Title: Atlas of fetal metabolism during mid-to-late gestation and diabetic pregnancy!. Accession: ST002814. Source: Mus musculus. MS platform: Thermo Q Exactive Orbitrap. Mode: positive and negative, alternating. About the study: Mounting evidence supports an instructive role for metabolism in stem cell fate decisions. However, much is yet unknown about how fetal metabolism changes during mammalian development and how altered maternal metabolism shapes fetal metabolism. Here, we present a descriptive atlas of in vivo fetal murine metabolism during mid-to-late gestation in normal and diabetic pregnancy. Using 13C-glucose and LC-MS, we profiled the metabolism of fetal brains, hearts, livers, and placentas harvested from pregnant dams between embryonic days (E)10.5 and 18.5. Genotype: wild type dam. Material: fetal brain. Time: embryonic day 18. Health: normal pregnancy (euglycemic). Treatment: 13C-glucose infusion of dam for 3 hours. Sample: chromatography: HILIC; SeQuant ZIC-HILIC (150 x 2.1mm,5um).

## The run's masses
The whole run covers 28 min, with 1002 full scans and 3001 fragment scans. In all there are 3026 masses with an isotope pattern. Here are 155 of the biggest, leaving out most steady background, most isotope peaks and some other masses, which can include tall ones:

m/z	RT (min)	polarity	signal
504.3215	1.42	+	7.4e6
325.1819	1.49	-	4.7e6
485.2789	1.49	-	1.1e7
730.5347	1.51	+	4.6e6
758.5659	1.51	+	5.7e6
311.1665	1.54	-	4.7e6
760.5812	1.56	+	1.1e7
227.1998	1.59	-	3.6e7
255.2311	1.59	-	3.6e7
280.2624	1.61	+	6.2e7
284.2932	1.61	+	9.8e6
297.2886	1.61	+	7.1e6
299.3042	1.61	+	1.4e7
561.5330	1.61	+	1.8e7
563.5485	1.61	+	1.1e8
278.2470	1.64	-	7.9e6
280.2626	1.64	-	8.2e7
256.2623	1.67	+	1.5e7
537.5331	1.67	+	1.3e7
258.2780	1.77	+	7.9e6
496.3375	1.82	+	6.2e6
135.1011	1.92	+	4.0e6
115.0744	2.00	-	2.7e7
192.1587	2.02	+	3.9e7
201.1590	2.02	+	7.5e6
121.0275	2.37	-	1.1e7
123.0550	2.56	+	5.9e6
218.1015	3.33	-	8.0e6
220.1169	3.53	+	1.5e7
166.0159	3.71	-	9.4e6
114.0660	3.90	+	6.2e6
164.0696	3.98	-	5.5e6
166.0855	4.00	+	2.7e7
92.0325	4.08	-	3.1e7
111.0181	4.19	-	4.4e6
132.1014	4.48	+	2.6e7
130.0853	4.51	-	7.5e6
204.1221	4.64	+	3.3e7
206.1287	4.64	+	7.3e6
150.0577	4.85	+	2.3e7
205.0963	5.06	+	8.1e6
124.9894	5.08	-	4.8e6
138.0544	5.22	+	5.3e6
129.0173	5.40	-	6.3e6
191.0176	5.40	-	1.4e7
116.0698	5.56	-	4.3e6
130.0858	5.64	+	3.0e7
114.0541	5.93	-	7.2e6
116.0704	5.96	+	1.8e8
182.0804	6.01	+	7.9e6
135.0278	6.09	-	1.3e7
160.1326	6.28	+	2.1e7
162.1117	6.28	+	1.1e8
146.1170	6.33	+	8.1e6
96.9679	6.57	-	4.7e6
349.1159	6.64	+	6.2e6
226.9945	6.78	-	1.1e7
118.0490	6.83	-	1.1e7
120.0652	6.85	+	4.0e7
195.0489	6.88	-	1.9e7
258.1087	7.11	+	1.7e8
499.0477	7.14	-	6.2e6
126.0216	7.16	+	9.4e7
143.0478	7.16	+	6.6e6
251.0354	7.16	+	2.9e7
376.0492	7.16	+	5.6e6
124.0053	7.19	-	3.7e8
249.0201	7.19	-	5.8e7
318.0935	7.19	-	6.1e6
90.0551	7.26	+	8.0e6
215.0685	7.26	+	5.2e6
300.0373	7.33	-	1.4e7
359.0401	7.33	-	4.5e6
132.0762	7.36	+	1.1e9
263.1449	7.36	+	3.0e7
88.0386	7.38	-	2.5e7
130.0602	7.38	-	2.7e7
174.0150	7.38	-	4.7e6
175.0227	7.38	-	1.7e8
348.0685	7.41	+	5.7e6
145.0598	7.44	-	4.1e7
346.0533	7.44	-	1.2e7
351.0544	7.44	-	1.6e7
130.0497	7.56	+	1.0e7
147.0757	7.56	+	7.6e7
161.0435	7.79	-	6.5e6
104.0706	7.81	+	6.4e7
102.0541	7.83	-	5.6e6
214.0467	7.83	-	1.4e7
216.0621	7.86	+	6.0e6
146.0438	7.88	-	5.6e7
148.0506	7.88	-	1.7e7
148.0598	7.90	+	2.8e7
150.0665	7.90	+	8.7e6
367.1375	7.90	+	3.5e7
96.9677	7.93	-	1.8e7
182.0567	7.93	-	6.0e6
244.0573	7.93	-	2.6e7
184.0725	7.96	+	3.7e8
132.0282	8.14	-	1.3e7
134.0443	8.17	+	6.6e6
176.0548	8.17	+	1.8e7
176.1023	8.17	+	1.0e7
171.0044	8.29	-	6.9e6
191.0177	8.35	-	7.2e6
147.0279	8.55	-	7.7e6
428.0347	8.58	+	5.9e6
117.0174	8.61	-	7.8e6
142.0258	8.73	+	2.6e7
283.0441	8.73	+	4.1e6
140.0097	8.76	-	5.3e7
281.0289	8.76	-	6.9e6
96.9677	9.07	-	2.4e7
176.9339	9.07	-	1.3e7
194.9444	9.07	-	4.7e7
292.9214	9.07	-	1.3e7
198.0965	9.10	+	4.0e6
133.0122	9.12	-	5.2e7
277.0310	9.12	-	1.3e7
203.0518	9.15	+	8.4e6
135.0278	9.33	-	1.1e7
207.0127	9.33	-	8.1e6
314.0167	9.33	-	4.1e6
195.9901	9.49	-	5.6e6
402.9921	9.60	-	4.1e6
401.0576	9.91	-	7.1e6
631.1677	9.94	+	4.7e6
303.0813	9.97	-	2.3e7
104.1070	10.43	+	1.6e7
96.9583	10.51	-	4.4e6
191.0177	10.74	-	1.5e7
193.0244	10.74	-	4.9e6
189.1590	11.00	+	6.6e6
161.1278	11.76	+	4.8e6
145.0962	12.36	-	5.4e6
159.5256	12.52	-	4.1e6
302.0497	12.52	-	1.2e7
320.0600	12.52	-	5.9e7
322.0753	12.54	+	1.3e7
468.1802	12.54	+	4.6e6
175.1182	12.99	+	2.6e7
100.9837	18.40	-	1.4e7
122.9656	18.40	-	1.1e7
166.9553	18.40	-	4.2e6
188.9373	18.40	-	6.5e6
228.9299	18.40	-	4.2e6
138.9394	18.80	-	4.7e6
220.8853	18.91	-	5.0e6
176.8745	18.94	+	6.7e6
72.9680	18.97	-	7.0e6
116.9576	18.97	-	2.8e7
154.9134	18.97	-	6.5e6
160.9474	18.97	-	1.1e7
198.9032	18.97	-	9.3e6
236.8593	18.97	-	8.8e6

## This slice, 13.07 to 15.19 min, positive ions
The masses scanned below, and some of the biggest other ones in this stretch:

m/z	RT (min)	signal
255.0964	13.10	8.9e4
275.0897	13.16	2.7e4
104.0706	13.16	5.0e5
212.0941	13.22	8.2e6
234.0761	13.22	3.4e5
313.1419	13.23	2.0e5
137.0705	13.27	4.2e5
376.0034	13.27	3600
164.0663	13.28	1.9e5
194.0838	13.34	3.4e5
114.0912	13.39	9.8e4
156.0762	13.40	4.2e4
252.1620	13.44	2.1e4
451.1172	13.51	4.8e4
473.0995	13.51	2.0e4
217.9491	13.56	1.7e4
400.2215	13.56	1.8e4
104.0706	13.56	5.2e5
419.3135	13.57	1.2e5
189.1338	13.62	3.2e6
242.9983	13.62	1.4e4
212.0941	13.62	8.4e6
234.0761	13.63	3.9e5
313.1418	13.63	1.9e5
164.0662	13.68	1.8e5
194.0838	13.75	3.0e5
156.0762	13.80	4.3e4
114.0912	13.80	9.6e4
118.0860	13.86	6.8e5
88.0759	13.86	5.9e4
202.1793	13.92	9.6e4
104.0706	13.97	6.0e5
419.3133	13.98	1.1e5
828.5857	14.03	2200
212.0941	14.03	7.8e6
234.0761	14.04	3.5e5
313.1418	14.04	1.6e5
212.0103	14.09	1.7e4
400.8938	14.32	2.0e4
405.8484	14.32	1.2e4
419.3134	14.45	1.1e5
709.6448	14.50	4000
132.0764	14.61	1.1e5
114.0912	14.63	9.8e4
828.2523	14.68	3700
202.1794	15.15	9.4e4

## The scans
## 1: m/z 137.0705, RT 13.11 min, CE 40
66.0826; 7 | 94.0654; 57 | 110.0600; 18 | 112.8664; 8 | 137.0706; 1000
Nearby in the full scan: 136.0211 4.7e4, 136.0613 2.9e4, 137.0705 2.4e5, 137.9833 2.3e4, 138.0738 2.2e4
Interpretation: The ion is C7H9N2O+. Confidence 1.00.
Annotated peaks: m/z 137.0706 precursor; m/z 110.0600 C6H8NO+ loss of HCN; m/z 94.0654 C6H8N+ loss of HNCO

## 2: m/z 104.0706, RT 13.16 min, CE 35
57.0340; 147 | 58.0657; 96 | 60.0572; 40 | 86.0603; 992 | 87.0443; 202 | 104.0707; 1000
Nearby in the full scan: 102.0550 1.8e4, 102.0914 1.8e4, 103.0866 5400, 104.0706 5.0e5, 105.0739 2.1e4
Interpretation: Tentatively 3-aminoisobutanoic acid, CC(CN)C(=O)O (C4H9NO2, [M+H]+). Confidence 0.62.
Ranked candidates for C4H9NO2 [M+H]+: 3-aminoisobutanoic acid, CC(CN)C(=O)O: 62%; something else: 38%
Annotated peaks: m/z 104.0707 precursor; m/z 87.0443 C4H7O2+ loss of NH3; m/z 86.0603 C4H8NO+ loss of H2O; m/z 58.0657 C3H8N+ loss of CH2O2; m/z 57.0340 C3H5O+ loss of CH5NO

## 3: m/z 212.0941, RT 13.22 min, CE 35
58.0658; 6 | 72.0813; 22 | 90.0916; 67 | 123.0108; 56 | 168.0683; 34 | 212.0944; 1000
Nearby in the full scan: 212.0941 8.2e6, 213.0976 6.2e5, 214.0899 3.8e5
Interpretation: The ion is C7H18NO4S+. Confidence 1.00. Likely class: Organic sulfonic acids and derivatives.
Annotated peaks: m/z 212.0944 precursor; m/z 168.0683 C5H14NO3S+ loss of C2H4O; m/z 123.0108 C3H7O3S+ loss of C4H11NO; m/z 90.0916 C4H12NO+ loss of C3H6O3S; m/z 72.0813 C4H10N+ loss of C3H8O4S; m/z 58.0658 C3H8N+ loss of C4H10O4S

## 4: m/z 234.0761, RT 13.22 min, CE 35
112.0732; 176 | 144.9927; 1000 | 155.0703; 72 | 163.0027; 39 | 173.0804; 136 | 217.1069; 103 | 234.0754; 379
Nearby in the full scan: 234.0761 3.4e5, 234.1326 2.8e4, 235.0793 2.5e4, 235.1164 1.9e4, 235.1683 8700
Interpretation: Tentatively C[N+](C)(CCO)CCCS(=O)(=O)[O-] (C7H17NO4S, [M+Na]+). Confidence 0.59. Likely class: Organic sulfonic acids and derivatives.
Ranked candidates for C7H17NO4S [M+Na]+: C[N+](C)(CCO)CCCS(=O)(=O)[O-]: 59%; something else: 41%
Annotated peaks: m/z 234.0754 precursor; m/z 144.9927 C3H6NaO3S+ loss of C4H11NO; m/z 112.0732 C4H11NNaO+ loss of C3H6O3S

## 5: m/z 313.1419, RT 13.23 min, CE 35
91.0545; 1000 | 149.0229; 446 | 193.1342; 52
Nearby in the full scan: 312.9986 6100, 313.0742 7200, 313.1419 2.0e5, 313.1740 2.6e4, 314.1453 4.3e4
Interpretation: [M+H]+ of C19H20O4; probably Benzyl butyl phthalate, CCCCOC(=O)c1ccccc1C(=O)OCc1ccccc1 or a near isomer. Confidence 0.86. Likely class: Benzene and substituted derivatives.
Annotated peaks: m/z 149.0229 C8H5O3+ loss of C11H16O; m/z 91.0545 C7H7+

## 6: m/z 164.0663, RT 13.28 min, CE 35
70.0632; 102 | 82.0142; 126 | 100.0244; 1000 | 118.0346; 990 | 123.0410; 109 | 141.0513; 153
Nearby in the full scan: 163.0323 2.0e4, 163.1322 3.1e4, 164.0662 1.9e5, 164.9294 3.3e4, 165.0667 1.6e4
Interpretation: Reads as magnesium adduct ion (MgC6H10N3O+). Confidence 0.56.

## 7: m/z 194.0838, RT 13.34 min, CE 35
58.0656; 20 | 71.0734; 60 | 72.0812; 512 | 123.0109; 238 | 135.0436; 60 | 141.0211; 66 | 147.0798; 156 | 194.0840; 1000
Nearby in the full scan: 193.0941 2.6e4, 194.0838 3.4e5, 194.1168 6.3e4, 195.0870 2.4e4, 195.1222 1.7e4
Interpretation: Best ion formula, uncertain: C7H16NO3S+. Confidence 0.77.
Annotated peaks: m/z 194.0840 precursor; m/z 123.0109 C3H7O3S+ loss of C4H9N; m/z 72.0812 C4H10N+ loss of C3H6O3S

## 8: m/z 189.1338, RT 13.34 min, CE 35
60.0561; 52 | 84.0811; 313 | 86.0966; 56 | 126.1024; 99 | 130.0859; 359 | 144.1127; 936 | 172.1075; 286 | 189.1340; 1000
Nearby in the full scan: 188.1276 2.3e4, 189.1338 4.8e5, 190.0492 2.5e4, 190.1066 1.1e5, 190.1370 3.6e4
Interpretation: [M+H]+, C7H16N4O2, NC(N)=NCCCCC(N)C(=O)O, Homoarginine [level 2]. Class: Organic acids and derivatives > Carboxylic acids and derivatives.
Annotated peaks: m/z 189.1340 precursor; m/z 172.1075 C7H14N3O2+ loss of NH3; m/z 144.1127 C6H14N3O+ loss of CH3NO; m/z 130.0859 C6H12NO2+ from *CCCCC(N)C(=O)O; m/z 126.1024 C6H12N3+ loss of CH5NO2; m/z 86.0966 C5H12N+ loss of C2H5N3O2; m/z 84.0811 C5H10N+ loss of C2H7N3O2

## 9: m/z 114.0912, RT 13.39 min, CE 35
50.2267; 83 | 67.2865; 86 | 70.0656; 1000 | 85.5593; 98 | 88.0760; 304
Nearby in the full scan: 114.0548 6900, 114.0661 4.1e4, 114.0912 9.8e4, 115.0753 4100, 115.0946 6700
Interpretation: Likely formula C6H11NO ([M+H]+, ion C6H12NO+). Confidence 0.86.
Ranked candidates for C6H13NO2 [M+H-H2O]+: 4-(2-Hydroxyethyl)morpholine, OCCN1CCOCC1: 16%; something else: 84%
Annotated peaks: m/z 88.0760 C4H10NO+ loss of C2H2; m/z 70.0656 C4H8N+ loss of C2H4O

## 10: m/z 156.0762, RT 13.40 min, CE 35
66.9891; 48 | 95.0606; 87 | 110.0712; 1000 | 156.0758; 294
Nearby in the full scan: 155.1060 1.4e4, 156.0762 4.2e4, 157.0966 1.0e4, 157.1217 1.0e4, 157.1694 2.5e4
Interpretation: Likely formula C6H9N3O2 ([M+H]+, ion C6H10N3O2+). Confidence 0.77.
Ranked candidates for C6H9N3O2 [M+H]+: histidine, NC(Cc1c[nH]cn1)C(=O)O: 38%; 3-(1-Pyrazolyl)-alanine, NC(Cn1cccn1)C(=O)O: 7%; Cc1ncc(N)n1CC(=O)O (in silico): 5%; something else: 50%
Annotated peaks: m/z 156.0758 precursor; m/z 110.0712 C5H8N3+ loss of CH2O2; m/z 95.0606 C5H7N2+ loss of CH3NO2

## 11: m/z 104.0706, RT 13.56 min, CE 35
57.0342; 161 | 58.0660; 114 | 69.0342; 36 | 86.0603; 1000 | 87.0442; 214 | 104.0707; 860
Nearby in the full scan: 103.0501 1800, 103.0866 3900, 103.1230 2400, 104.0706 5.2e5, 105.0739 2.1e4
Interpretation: Tentatively 3-aminoisobutanoic acid, CC(CN)C(=O)O or a related isomer (C4H9NO2, [M+H]+). Confidence 0.57.
Ranked candidates for C4H9NO2 [M+H]+: 3-aminoisobutanoic acid, CC(CN)C(=O)O: 24%; something else: 76%
Annotated peaks: m/z 104.0707 precursor; m/z 87.0442 C4H7O2+ loss of NH3; m/z 86.0603 C4H8NO+ loss of H2O; m/z 58.0660 C3H8N+ loss of CH2O2; m/z 57.0342 C3H5O+ loss of CH5NO

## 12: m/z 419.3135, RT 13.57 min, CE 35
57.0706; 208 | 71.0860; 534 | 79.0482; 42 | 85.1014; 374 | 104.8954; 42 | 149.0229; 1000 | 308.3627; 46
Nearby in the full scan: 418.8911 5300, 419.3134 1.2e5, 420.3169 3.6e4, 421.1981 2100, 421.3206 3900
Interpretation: Ranked ion formulas (unconfirmed): C26H43O4+, score 0.88. If C26H43O4+: fragments: 149.0229 C8H5O3+, 85.1014 C6H13+, 71.0860 C5H11+, 57.0706 C4H9+. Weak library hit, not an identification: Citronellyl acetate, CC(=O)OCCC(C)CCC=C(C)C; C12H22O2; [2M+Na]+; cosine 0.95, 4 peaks.

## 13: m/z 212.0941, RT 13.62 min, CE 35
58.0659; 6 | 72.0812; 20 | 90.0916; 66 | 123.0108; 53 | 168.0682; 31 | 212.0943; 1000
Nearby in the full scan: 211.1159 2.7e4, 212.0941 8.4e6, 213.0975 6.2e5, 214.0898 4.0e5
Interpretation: The ion is C7H18NO4S+. Confidence 1.00. Likely class: Organic sulfonic acids and derivatives.
Annotated peaks: m/z 212.0943 precursor; m/z 168.0682 C5H14NO3S+ loss of C2H4O; m/z 123.0108 C3H7O3S+ loss of C4H11NO; m/z 90.0916 C4H12NO+ loss of C3H6O3S; m/z 72.0812 C4H10N+ loss of C3H8O4S; m/z 58.0659 C3H8N+ loss of C4H10O4S

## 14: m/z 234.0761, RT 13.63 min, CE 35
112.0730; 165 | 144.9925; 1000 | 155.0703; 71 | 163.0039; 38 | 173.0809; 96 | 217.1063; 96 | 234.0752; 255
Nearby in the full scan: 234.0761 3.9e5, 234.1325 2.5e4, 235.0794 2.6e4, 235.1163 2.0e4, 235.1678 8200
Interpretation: Tentatively C[N+](C)(CCO)CCCS(=O)(=O)[O-] (C7H17NO4S, [M+Na]+). Confidence 0.59. Likely class: Organic sulfonic acids and derivatives.
Ranked candidates for C7H17NO4S [M+Na]+: C[N+](C)(CCO)CCCS(=O)(=O)[O-]: 59%; something else: 41%
Annotated peaks: m/z 234.0752 precursor; m/z 144.9925 C3H6NaO3S+ loss of C4H11NO; m/z 112.0730 C4H11NNaO+ loss of C3H6O3S

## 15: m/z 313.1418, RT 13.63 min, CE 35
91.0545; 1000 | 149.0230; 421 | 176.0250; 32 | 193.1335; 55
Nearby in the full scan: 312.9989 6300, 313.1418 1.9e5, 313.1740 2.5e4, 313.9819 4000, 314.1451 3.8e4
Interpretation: [M+H]+ of C19H20O4; probably Benzyl butyl phthalate, CCCCOC(=O)c1ccccc1C(=O)OCc1ccccc1 or a near isomer. Confidence 0.86. Likely class: Benzene and substituted derivatives.
Annotated peaks: m/z 149.0230 C8H5O3+ loss of C11H16O; m/z 91.0545 C7H7+

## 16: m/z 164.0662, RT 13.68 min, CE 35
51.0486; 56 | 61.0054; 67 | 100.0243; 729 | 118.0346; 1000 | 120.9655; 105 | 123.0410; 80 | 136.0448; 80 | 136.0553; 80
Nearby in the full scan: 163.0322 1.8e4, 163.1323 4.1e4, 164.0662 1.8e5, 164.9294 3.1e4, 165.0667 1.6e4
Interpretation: Reads as magnesium adduct ion (MgC6H10N3O+). Confidence 0.87.

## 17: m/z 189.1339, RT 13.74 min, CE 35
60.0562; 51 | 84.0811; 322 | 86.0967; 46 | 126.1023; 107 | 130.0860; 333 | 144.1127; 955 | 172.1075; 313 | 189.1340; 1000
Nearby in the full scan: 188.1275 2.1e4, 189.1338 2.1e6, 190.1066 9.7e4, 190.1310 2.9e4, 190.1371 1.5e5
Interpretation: [M+H]+, C7H16N4O2, NC(N)=NCCCCC(N)C(=O)O, Homoarginine [level 2]. Belongs to Organic acids and derivatives > Carboxylic acids and derivatives.
Annotated peaks: m/z 189.1340 precursor; m/z 172.1075 C7H14N3O2+ loss of NH3; m/z 144.1127 C6H14N3O+ loss of CH3NO; m/z 130.0860 C6H12NO2+ from *CCCCC(N)C(=O)O; m/z 126.1023 C6H12N3+ loss of CH5NO2; m/z 86.0967 C5H12N+ loss of C2H5N3O2; m/z 84.0811 C5H10N+ loss of C2H7N3O2

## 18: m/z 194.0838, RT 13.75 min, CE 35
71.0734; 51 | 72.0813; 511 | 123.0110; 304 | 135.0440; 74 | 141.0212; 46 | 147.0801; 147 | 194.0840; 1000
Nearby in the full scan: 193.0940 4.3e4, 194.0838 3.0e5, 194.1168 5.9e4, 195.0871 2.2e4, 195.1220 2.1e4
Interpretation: Best ion formula, uncertain: C7H16NO3S+. Confidence 0.77.
Annotated peaks: m/z 194.0840 precursor; m/z 123.0110 C3H7O3S+ loss of C4H9N; m/z 72.0813 C4H10N+ loss of C3H6O3S

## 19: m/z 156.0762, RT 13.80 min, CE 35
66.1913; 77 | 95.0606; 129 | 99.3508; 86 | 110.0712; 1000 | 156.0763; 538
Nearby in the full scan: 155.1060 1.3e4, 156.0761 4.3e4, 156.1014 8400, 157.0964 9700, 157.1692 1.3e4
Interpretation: C6H9N3O2, seen as [M+H]+; assigned to histidine, NC(Cc1c[nH]cn1)C(=O)O. Confidence 0.95. Likely class: Carboxylic acids and derivatives.
Ranked candidates for C6H9N3O2 [M+H]+: histidine, NC(Cc1c[nH]cn1)C(=O)O: 95%; something else: 5%
Annotated peaks: m/z 156.0763 precursor; m/z 110.0712 C5H8N3+ histidine immonium; m/z 95.0606 C5H7N2+ loss of CH3NO2

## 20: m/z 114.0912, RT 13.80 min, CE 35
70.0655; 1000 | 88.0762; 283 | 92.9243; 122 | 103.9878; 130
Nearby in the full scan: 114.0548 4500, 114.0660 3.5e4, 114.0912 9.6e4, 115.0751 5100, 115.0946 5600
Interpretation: Likely formula C6H11NO ([M+H]+, ion C6H12NO+). Confidence 0.77.
Ranked candidates for C6H11NO [M+H]+: 2,4,5-trimethyl-2,5-dihydro-1,3-oxazole, CC1=NC(C)OC1C: 26%; something else: 74%
Annotated peaks: m/z 88.0762 C4H10NO+ loss of C2H2; m/z 70.0655 C4H8N+ loss of C2H4O

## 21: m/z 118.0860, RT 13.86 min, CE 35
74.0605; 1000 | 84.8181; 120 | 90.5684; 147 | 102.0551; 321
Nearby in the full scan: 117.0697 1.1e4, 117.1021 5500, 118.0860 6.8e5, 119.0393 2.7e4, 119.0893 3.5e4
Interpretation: The ion is C5H12NO2+. Confidence 0.99.
Annotated peaks: m/z 102.0551 C4H8NO2+ loss of CH4; m/z 74.0605 C3H8NO+ loss of C2H4O

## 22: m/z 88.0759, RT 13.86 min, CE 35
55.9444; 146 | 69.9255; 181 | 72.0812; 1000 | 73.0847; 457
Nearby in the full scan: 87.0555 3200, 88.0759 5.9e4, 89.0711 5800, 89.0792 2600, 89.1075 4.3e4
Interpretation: The ion is C4H10NO+. A better scan would help confirm this.

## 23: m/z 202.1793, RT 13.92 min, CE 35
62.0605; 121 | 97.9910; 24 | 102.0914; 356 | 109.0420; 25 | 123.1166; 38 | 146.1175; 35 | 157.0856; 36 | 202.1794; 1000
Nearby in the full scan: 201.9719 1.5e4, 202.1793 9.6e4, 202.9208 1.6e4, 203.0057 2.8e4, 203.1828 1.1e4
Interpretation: [M+H]+ of C11H23NO2, probably 4-Hydroxy-1-(2-hydroxyethyl)-2,2,6,6-tetramethylpiperidine, CC1(C)CC(O)CC(C)(C)N1CCO. Confidence 0.77.
Ranked candidates for C11H23NO2 [M+H]+: 4-Hydroxy-1-(2-hydroxyethyl)-2,2,6,6-tetramethylpiperidine, CC1(C)CC(O)CC(C)(C)N1CCO: 77%; 1-(2-hydroxyethyl)-2,2,5,6-tetramethylpiperidin-4-ol, CC1C(O)CC(C)(C)N(CCO)C1C: 4%; 1-(2-hydroxyethyl)-2,2,5,5-tetramethylpiperidin-4-ol, CC1(C)CN(CCO)C(C)(C)CC1O: 4%; something else: 15%
Annotated peaks: m/z 202.1794 precursor; m/z 146.1175 C7H16NO2+ loss of C4H8; m/z 123.1166 C9H15+; m/z 102.0914 C5H12NO+ loss of C6H12O; m/z 62.0605 C2H8NO+ loss of C9H16O

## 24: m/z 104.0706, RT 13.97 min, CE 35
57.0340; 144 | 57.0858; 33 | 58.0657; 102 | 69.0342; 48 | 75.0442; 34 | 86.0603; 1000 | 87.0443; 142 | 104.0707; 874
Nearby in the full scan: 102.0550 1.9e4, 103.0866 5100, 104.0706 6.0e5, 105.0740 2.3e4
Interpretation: Tentatively 3-aminoisobutanoic acid, CC(CN)C(=O)O (C4H9NO2, [M+H]+). Confidence 0.62.
Ranked candidates for C4H9NO2 [M+H]+: 3-aminoisobutanoic acid, CC(CN)C(=O)O: 62%; something else: 38%
Annotated peaks: m/z 104.0707 precursor; m/z 87.0443 C4H7O2+ loss of NH3; m/z 86.0603 C4H8NO+ loss of H2O; m/z 69.0342 C4H5O+ loss of H2O + NH3; m/z 58.0657 C3H8N+ loss of CH2O2; m/z 57.0340 C3H5O+ loss of CH5NO

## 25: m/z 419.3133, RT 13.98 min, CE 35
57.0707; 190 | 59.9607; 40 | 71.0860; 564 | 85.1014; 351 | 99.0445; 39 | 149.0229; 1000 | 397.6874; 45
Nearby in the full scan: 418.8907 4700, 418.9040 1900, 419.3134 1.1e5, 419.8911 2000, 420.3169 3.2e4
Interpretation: Level 4: C26H43O4+.
Annotated peaks: m/z 149.0229 C8H5O3+; m/z 85.1014 C6H13+; m/z 71.0860 C5H11+; m/z 57.0707 C4H9+

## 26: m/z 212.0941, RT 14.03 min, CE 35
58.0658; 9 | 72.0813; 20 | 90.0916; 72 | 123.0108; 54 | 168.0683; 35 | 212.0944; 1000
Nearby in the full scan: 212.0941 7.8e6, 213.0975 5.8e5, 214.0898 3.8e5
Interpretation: The ion is C7H18NO4S+. Confidence 1.00. Likely class: Organic sulfonic acids and derivatives.
Annotated peaks: m/z 212.0944 precursor; m/z 168.0683 C5H14NO3S+ loss of C2H4O; m/z 123.0108 C3H7O3S+ loss of C4H11NO; m/z 90.0916 C4H12NO+ loss of C3H6O3S; m/z 72.0813 C4H10N+ loss of C3H8O4S; m/z 58.0658 C3H8N+ loss of C4H10O4S

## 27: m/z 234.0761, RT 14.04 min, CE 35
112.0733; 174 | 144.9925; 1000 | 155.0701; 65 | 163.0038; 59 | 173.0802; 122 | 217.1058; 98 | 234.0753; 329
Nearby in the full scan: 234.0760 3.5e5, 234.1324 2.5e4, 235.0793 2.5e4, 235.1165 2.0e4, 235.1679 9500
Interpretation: Tentatively C[N+](C)(CCO)CCCS(=O)(=O)[O-] (C7H17NO4S, [M+Na]+). Confidence 0.59. Likely class: Organic sulfonic acids and derivatives.
Ranked candidates for C7H17NO4S [M+Na]+: C[N+](C)(CCO)CCCS(=O)(=O)[O-]: 59%; something else: 41%
Annotated peaks: m/z 234.0753 precursor; m/z 163.0038 C3H8NaO4S+ loss of C4H9N; m/z 144.9925 C3H6NaO3S+ loss of C4H11NO; m/z 112.0733 C4H11NNaO+ loss of C3H6O3S

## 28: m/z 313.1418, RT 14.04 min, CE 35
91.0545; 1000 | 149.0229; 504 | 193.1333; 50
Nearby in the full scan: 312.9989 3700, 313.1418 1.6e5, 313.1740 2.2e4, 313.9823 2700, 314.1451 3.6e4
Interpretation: [M+H]+ of C19H20O4; probably Benzyl butyl phthalate, CCCCOC(=O)c1ccccc1C(=O)OCc1ccccc1 or a near isomer. Confidence 0.86. Likely class: Benzene and substituted derivatives.
Annotated peaks: m/z 149.0229 C8H5O3+ loss of C11H16O; m/z 91.0545 C7H7+

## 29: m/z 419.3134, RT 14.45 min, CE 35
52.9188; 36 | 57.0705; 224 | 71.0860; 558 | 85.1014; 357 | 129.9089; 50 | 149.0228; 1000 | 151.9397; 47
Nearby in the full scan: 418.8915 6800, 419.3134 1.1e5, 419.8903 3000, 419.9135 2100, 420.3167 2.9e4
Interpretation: Precursor ion composition C26H43O4+; no structure assigned.
Annotated peaks: m/z 149.0228 C8H5O3+; m/z 85.1014 C6H13+; m/z 71.0860 C5H11+; m/z 57.0705 C4H9+

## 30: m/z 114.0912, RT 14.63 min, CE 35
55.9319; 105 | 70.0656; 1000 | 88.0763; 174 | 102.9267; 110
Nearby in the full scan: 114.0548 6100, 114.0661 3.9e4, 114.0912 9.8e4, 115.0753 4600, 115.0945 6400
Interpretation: The ion is C6H12NO+. Confidence 0.92.
Ranked candidates for C6H11NO [M+H]+: 2,4,5-trimethyl-2,5-dihydro-1,3-oxazole, CC1=NC(C)OC1C: 14%; something else: 86%
Annotated peaks: m/z 88.0763 C4H10NO+ loss of C2H2; m/z 70.0656 C4H8N+ loss of C2H4O

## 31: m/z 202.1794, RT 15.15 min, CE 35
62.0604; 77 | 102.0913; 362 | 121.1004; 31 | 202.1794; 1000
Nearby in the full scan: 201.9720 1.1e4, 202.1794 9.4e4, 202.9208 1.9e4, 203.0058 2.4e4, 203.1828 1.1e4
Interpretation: The ion is C11H24NO2+. Confidence 0.98.
Ranked candidates for C11H23NO2 [M+H]+: 4-Hydroxy-1-(2-hydroxyethyl)-2,2,6,6-tetramethylpiperidine, CC1(C)CC(O)CC(C)(C)N1CCO: 28%; something else: 72%
Annotated peaks: m/z 202.1794 precursor; m/z 121.1004 C9H13+; m/z 102.0913 C5H12NO+ loss of C6H12O; m/z 62.0604 C2H8NO+ loss of C9H16O

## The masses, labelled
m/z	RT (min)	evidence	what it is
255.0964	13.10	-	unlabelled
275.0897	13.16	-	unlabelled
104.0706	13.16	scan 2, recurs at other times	tentatively 3-aminoisobutanoic acid, C4H9NO2 [M+H]+ (perhaps background, or a peak's tail)
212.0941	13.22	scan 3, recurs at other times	C7H18NO4S+ (perhaps background, or a peak's tail)
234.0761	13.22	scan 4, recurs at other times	tentatively C[N+](C)(CCO)CCCS(=O)(=O)[O-], C7H17NO4S [M+Na]+, usually a lab contaminant (perhaps background, or a peak's tail)
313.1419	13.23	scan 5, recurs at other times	likely Benzyl butyl phthalate or an isomer, C19H20O4 [M+H]+, usually a lab contaminant (perhaps background, or a peak's tail)
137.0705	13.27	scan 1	C7H9N2O+
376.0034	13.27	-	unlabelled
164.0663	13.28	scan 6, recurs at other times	probably a magnesium adduct ion (perhaps background, or a peak's tail)
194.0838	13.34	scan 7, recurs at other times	tentatively C7H16NO3S+ (perhaps background, or a peak's tail)
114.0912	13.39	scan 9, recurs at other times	probably C6H11NO [M+H]+ (perhaps background, or a peak's tail)
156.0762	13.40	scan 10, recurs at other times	probably C6H9N3O2 [M+H]+ (perhaps background, or a peak's tail)
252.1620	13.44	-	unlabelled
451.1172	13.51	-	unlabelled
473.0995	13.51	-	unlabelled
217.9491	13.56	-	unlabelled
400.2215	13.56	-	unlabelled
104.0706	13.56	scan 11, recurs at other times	tentatively 3-aminoisobutanoic acid or an isomer, C4H9NO2 [M+H]+ (perhaps background, or a peak's tail)
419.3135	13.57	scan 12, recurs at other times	unlabelled (perhaps background, or a peak's tail)
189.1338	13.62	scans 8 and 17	putatively Homoarginine, C7H16N4O2 [M+H]+
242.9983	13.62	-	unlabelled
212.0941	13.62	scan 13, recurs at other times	C7H18NO4S+ (perhaps background, or a peak's tail)
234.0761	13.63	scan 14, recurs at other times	tentatively C[N+](C)(CCO)CCCS(=O)(=O)[O-], C7H17NO4S [M+Na]+, usually a lab contaminant (perhaps background, or a peak's tail)
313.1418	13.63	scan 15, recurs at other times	likely Benzyl butyl phthalate or an isomer, C19H20O4 [M+H]+, usually a lab contaminant (perhaps background, or a peak's tail)
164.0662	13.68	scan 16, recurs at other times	probably a magnesium adduct ion (perhaps background, or a peak's tail)
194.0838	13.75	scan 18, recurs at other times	tentatively C7H16NO3S+ (perhaps background, or a peak's tail)
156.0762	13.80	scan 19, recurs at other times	histidine, C6H9N3O2 [M+H]+ (perhaps background, or a peak's tail)
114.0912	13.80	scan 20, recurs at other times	probably C6H11NO [M+H]+ (perhaps background, or a peak's tail)
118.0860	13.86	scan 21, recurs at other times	C5H12NO2+ (perhaps background, or a peak's tail)
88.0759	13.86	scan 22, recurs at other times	probably C4H10NO+ (perhaps background, or a peak's tail)
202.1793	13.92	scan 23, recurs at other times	likely 4-Hydroxy-1-(2-hydroxyethyl)-2,2,6,6-tetramethylpiperidine, C11H23NO2 [M+H]+, usually a lab contaminant (perhaps background, or a peak's tail)
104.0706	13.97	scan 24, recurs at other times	tentatively 3-aminoisobutanoic acid, C4H9NO2 [M+H]+ (perhaps background, or a peak's tail)
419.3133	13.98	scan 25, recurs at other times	C26H43O4+ (perhaps background, or a peak's tail)
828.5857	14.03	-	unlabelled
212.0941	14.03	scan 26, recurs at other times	C7H18NO4S+ (perhaps background, or a peak's tail)
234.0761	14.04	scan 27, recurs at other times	tentatively C[N+](C)(CCO)CCCS(=O)(=O)[O-], C7H17NO4S [M+Na]+, usually a lab contaminant (perhaps background, or a peak's tail)
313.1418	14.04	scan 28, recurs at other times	likely Benzyl butyl phthalate or an isomer, C19H20O4 [M+H]+, usually a lab contaminant (perhaps background, or a peak's tail)
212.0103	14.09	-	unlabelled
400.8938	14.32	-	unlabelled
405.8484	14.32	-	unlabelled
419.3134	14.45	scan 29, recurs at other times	C26H43O4+ (perhaps background, or a peak's tail)
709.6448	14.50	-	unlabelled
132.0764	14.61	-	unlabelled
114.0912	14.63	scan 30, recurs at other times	C6H12NO+ (perhaps background, or a peak's tail)
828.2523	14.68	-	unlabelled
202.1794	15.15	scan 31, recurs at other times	C11H24NO2+ (perhaps background, or a peak's tail)